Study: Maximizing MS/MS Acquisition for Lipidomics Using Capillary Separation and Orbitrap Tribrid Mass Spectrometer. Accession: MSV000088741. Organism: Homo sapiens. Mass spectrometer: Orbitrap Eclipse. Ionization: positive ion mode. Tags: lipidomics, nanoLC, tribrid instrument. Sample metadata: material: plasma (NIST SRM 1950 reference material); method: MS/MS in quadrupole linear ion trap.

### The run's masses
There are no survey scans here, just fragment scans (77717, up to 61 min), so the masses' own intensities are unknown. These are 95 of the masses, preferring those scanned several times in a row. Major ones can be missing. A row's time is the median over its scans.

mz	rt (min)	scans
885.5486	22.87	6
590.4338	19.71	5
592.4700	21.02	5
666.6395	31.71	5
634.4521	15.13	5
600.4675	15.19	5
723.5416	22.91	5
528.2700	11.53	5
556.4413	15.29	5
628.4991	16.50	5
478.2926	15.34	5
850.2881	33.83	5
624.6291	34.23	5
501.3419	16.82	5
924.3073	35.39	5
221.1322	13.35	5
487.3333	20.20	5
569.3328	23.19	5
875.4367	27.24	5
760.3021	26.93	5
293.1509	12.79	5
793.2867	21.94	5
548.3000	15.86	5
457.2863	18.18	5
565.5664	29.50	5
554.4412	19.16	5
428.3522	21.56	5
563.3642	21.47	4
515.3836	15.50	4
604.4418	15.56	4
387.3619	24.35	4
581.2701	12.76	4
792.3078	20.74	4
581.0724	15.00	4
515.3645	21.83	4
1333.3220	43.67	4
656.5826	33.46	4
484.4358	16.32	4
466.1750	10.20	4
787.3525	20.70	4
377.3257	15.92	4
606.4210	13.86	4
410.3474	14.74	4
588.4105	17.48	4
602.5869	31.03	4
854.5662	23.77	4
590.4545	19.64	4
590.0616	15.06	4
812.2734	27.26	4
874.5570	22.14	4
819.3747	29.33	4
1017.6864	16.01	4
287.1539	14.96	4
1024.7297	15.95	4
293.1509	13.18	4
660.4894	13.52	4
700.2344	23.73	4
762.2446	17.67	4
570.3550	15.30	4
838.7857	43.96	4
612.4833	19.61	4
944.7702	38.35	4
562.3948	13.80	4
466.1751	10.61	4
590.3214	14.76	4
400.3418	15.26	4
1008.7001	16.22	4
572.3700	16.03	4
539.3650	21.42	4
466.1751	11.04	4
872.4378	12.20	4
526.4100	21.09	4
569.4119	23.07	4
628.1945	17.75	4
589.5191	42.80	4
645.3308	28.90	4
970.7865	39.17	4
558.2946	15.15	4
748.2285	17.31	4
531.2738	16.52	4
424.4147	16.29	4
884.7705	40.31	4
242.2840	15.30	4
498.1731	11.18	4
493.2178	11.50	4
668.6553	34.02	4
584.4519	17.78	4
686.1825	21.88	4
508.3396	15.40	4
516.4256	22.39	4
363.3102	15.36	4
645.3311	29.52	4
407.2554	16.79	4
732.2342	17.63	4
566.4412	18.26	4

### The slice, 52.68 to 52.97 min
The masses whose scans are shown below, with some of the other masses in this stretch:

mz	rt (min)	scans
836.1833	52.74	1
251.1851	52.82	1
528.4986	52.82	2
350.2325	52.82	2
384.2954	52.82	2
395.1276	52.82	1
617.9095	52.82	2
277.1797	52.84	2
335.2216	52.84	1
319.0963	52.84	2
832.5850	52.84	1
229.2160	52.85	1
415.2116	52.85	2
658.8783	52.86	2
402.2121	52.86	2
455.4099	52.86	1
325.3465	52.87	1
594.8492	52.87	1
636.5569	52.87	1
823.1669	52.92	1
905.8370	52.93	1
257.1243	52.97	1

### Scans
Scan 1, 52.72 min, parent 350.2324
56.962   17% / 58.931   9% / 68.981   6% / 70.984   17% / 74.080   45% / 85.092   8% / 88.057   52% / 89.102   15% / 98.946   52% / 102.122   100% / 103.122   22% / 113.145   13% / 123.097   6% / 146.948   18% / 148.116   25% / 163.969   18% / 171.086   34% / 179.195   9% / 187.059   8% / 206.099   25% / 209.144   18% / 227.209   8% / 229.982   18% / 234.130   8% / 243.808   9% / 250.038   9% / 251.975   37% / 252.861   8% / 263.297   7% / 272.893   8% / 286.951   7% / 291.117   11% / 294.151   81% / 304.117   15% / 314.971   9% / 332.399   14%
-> Tentative composition C20H32NO4+. Some main peaks are unassigned, so the spectrum may be mixed.

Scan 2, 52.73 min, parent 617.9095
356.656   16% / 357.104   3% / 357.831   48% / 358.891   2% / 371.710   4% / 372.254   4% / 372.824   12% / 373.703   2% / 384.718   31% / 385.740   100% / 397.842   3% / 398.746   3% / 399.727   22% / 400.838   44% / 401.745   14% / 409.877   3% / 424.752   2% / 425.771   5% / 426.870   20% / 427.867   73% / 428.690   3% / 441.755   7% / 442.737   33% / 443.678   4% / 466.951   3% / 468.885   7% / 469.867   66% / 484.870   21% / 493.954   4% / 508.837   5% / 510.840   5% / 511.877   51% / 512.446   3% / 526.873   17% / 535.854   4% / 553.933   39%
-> Likely inorganic or metal-containing ion. Estimated probability 0.65.

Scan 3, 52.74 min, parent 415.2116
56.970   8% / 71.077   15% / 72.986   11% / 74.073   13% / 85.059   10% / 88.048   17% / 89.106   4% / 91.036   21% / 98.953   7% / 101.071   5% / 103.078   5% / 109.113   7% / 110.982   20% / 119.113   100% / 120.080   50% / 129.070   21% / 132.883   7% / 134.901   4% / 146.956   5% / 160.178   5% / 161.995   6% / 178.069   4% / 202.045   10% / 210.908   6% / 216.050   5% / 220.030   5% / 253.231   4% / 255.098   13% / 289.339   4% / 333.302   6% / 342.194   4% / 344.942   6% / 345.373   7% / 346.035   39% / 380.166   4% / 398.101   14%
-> No confident match or formula.

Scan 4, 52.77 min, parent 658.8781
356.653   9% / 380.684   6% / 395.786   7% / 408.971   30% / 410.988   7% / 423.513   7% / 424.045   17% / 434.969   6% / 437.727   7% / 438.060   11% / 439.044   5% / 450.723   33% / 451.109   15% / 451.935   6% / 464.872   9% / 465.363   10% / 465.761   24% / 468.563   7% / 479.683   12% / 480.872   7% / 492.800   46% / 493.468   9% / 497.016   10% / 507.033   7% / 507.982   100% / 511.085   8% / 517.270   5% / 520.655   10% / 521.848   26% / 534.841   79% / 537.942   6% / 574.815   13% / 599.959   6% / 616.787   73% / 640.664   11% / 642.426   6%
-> Likely inorganic or metal-containing ion. Estimated probability 0.65.

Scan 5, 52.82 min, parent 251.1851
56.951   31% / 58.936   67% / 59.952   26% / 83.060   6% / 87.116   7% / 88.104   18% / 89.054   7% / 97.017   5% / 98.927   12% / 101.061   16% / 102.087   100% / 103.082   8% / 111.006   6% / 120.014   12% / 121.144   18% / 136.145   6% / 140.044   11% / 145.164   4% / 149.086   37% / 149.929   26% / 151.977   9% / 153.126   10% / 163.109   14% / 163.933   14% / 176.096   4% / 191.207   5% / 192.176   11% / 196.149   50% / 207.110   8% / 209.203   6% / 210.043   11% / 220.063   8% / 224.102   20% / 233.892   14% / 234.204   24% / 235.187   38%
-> No confident match or formula.

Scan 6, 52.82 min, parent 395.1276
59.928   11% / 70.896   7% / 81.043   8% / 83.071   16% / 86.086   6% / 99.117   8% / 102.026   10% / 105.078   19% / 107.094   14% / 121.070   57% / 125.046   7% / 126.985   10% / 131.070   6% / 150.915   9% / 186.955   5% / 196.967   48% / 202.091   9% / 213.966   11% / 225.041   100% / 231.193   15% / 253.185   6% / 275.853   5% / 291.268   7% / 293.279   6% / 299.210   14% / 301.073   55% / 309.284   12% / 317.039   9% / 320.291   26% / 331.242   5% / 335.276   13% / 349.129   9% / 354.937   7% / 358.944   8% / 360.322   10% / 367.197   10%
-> Unknown.

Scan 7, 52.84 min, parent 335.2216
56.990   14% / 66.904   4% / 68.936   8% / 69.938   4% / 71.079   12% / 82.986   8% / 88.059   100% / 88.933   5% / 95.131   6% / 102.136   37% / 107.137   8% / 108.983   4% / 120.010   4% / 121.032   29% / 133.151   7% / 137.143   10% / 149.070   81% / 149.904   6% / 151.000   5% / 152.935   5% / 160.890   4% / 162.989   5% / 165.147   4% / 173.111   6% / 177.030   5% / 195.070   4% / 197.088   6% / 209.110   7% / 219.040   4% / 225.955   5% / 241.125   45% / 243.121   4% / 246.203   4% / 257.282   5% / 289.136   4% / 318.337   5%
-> Tentative composition C20H31O4+. Some main peaks are unassigned, so the spectrum may be mixed.

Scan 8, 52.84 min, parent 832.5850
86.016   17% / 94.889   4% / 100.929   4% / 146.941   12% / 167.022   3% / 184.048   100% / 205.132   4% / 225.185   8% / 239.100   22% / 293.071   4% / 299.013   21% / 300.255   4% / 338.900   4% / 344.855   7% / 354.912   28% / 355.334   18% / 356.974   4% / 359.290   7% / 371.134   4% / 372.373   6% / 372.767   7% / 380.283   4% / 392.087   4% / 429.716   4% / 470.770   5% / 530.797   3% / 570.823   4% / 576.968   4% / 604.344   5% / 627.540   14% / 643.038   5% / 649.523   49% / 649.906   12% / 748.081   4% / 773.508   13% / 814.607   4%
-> Tentative composition C48H83NO8P+. This scan alone may not settle the call.

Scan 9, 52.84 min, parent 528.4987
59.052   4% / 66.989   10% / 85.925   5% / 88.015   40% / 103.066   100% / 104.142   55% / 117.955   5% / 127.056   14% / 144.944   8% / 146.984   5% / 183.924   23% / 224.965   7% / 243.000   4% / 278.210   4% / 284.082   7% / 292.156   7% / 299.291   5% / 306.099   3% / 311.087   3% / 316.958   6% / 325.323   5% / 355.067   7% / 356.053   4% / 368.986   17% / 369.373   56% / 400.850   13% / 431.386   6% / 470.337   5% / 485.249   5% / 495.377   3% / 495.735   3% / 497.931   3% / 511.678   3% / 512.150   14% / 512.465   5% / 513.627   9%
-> Tentative composition C32H66NO4+. Some main peaks are unassigned, so the spectrum may be mixed.

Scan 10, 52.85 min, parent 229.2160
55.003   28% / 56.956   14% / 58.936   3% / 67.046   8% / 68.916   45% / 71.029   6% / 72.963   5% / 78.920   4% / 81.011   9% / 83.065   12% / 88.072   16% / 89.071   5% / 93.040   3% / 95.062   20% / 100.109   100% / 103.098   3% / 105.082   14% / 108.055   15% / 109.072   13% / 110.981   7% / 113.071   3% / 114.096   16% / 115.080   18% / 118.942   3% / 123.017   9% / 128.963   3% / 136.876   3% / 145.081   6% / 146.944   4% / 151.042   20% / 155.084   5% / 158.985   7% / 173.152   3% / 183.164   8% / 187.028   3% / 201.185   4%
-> Not annotated.

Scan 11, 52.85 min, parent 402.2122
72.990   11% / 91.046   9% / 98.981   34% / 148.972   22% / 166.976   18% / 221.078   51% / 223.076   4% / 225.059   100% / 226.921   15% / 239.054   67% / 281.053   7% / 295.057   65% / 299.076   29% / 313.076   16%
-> Likely siloxane background ion. This scan alone may not settle the call. Estimated probability 0.93.

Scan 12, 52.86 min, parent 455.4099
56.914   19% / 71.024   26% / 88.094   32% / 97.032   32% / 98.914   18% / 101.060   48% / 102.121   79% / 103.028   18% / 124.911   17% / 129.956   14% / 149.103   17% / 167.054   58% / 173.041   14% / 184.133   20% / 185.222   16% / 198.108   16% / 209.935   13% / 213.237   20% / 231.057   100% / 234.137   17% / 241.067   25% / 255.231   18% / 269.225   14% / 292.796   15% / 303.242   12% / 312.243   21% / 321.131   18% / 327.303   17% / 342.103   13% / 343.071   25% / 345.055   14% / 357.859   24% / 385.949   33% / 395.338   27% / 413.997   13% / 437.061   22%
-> Unassigned.

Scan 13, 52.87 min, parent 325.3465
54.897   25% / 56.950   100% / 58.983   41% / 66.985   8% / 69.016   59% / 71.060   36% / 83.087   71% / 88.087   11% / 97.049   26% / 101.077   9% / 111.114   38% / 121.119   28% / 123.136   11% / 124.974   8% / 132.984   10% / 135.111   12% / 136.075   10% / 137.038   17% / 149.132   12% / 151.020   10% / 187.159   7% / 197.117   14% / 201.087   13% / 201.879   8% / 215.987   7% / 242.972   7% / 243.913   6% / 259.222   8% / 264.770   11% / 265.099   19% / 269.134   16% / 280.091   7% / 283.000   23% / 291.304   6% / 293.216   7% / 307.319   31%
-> Unassigned.

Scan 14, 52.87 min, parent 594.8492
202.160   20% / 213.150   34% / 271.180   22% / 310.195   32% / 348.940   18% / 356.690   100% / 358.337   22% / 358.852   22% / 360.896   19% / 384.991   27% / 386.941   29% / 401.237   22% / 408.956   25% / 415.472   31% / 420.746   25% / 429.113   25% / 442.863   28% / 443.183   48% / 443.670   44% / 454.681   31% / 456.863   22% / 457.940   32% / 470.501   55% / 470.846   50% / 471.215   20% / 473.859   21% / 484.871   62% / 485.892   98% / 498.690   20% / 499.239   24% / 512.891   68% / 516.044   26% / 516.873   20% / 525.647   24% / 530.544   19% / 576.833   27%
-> Likely inorganic or metal-containing ion. Estimated probability 0.65.

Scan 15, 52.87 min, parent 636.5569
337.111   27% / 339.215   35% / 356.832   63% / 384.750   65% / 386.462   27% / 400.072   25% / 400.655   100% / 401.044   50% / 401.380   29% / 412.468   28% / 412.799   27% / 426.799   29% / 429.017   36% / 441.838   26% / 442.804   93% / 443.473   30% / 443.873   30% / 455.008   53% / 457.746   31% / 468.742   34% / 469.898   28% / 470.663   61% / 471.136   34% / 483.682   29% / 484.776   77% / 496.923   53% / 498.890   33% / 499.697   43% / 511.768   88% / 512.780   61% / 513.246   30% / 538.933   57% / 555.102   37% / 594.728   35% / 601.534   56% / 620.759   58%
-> Likely inorganic or metal-containing ion. Estimated probability 0.65.

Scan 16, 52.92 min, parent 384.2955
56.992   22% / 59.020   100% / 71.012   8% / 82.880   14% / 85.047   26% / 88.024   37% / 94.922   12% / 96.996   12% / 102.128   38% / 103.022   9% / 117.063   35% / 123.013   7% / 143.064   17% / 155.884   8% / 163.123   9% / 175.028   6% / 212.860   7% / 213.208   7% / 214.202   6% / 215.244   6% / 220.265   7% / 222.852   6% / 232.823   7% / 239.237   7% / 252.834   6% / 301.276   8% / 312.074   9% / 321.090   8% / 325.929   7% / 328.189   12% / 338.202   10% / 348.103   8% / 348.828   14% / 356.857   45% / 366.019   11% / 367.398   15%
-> Not annotated.

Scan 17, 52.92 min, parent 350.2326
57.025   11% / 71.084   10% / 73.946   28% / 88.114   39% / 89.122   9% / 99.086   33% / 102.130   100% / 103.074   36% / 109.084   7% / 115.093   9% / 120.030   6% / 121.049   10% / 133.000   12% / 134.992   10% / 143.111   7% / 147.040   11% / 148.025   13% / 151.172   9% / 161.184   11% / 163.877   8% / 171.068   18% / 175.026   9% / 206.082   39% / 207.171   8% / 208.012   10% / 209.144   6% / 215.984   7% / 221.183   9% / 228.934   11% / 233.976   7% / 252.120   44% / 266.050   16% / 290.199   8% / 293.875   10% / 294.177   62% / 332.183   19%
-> Tentative composition C20H32NO4+. Some main peaks are unassigned, so the spectrum may be mixed.

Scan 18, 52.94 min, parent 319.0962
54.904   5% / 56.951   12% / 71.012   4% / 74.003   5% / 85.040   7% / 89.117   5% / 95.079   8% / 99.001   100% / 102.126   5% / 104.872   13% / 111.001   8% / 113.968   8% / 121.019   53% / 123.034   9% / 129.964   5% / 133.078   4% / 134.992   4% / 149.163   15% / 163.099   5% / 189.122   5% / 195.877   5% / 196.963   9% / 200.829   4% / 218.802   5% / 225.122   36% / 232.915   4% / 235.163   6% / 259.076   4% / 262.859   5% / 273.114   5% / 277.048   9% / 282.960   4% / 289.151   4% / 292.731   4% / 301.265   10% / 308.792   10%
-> Candidate ion formulas, none certain: C12H19N2O6S+, score 0.10.

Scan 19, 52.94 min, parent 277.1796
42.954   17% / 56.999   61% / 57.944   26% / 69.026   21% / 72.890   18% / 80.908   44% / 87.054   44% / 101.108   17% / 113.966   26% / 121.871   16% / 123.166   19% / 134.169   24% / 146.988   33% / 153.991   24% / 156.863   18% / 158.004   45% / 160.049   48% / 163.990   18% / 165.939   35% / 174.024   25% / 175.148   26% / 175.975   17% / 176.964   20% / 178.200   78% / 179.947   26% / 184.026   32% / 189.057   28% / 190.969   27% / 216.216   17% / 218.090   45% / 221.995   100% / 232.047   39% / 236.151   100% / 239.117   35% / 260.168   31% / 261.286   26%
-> Tentative composition C17H25O3+. Another ion of the same compound would help confirm this. Some main peaks are unassigned, so the spectrum may be mixed.

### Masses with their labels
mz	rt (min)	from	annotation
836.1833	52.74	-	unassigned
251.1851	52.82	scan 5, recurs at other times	unassigned (perhaps background, or a peak's tail)
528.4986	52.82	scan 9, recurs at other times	tentatively C32H66NO4+ (the spectrum may be mixed) (perhaps background, or a peak's tail)
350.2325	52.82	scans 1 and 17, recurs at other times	tentatively C20H32NO4+ (the spectrum may be mixed) (perhaps background, or a peak's tail)
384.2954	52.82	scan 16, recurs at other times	unassigned (perhaps background, or a peak's tail)
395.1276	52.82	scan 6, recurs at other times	unassigned (perhaps background, or a peak's tail)
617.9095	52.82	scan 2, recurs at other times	probably an inorganic or metal-containing ion (perhaps background, or a peak's tail)
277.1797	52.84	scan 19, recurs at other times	tentatively C17H25O3+ (the spectrum may be mixed) (perhaps background, or a peak's tail)
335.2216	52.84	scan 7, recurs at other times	tentatively C20H31O4+ (the spectrum may be mixed) (perhaps background, or a peak's tail)
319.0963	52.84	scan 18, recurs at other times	unassigned (perhaps background, or a peak's tail)
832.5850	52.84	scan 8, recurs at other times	tentatively C48H83NO8P+ (perhaps background, or a peak's tail)
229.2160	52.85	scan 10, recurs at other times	unassigned (perhaps background, or a peak's tail)
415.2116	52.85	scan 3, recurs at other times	unassigned (perhaps background, or a peak's tail)
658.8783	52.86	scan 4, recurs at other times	probably an inorganic or metal-containing ion (perhaps background, or a peak's tail)
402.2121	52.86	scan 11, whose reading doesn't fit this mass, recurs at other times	unassigned (perhaps background, or a peak's tail)
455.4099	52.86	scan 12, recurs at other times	unassigned (perhaps background, or a peak's tail)
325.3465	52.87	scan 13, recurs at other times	unassigned (perhaps background, or a peak's tail)
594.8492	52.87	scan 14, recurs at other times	probably an inorganic or metal-containing ion (perhaps background, or a peak's tail)
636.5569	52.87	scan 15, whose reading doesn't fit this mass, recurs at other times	unassigned (perhaps background, or a peak's tail)
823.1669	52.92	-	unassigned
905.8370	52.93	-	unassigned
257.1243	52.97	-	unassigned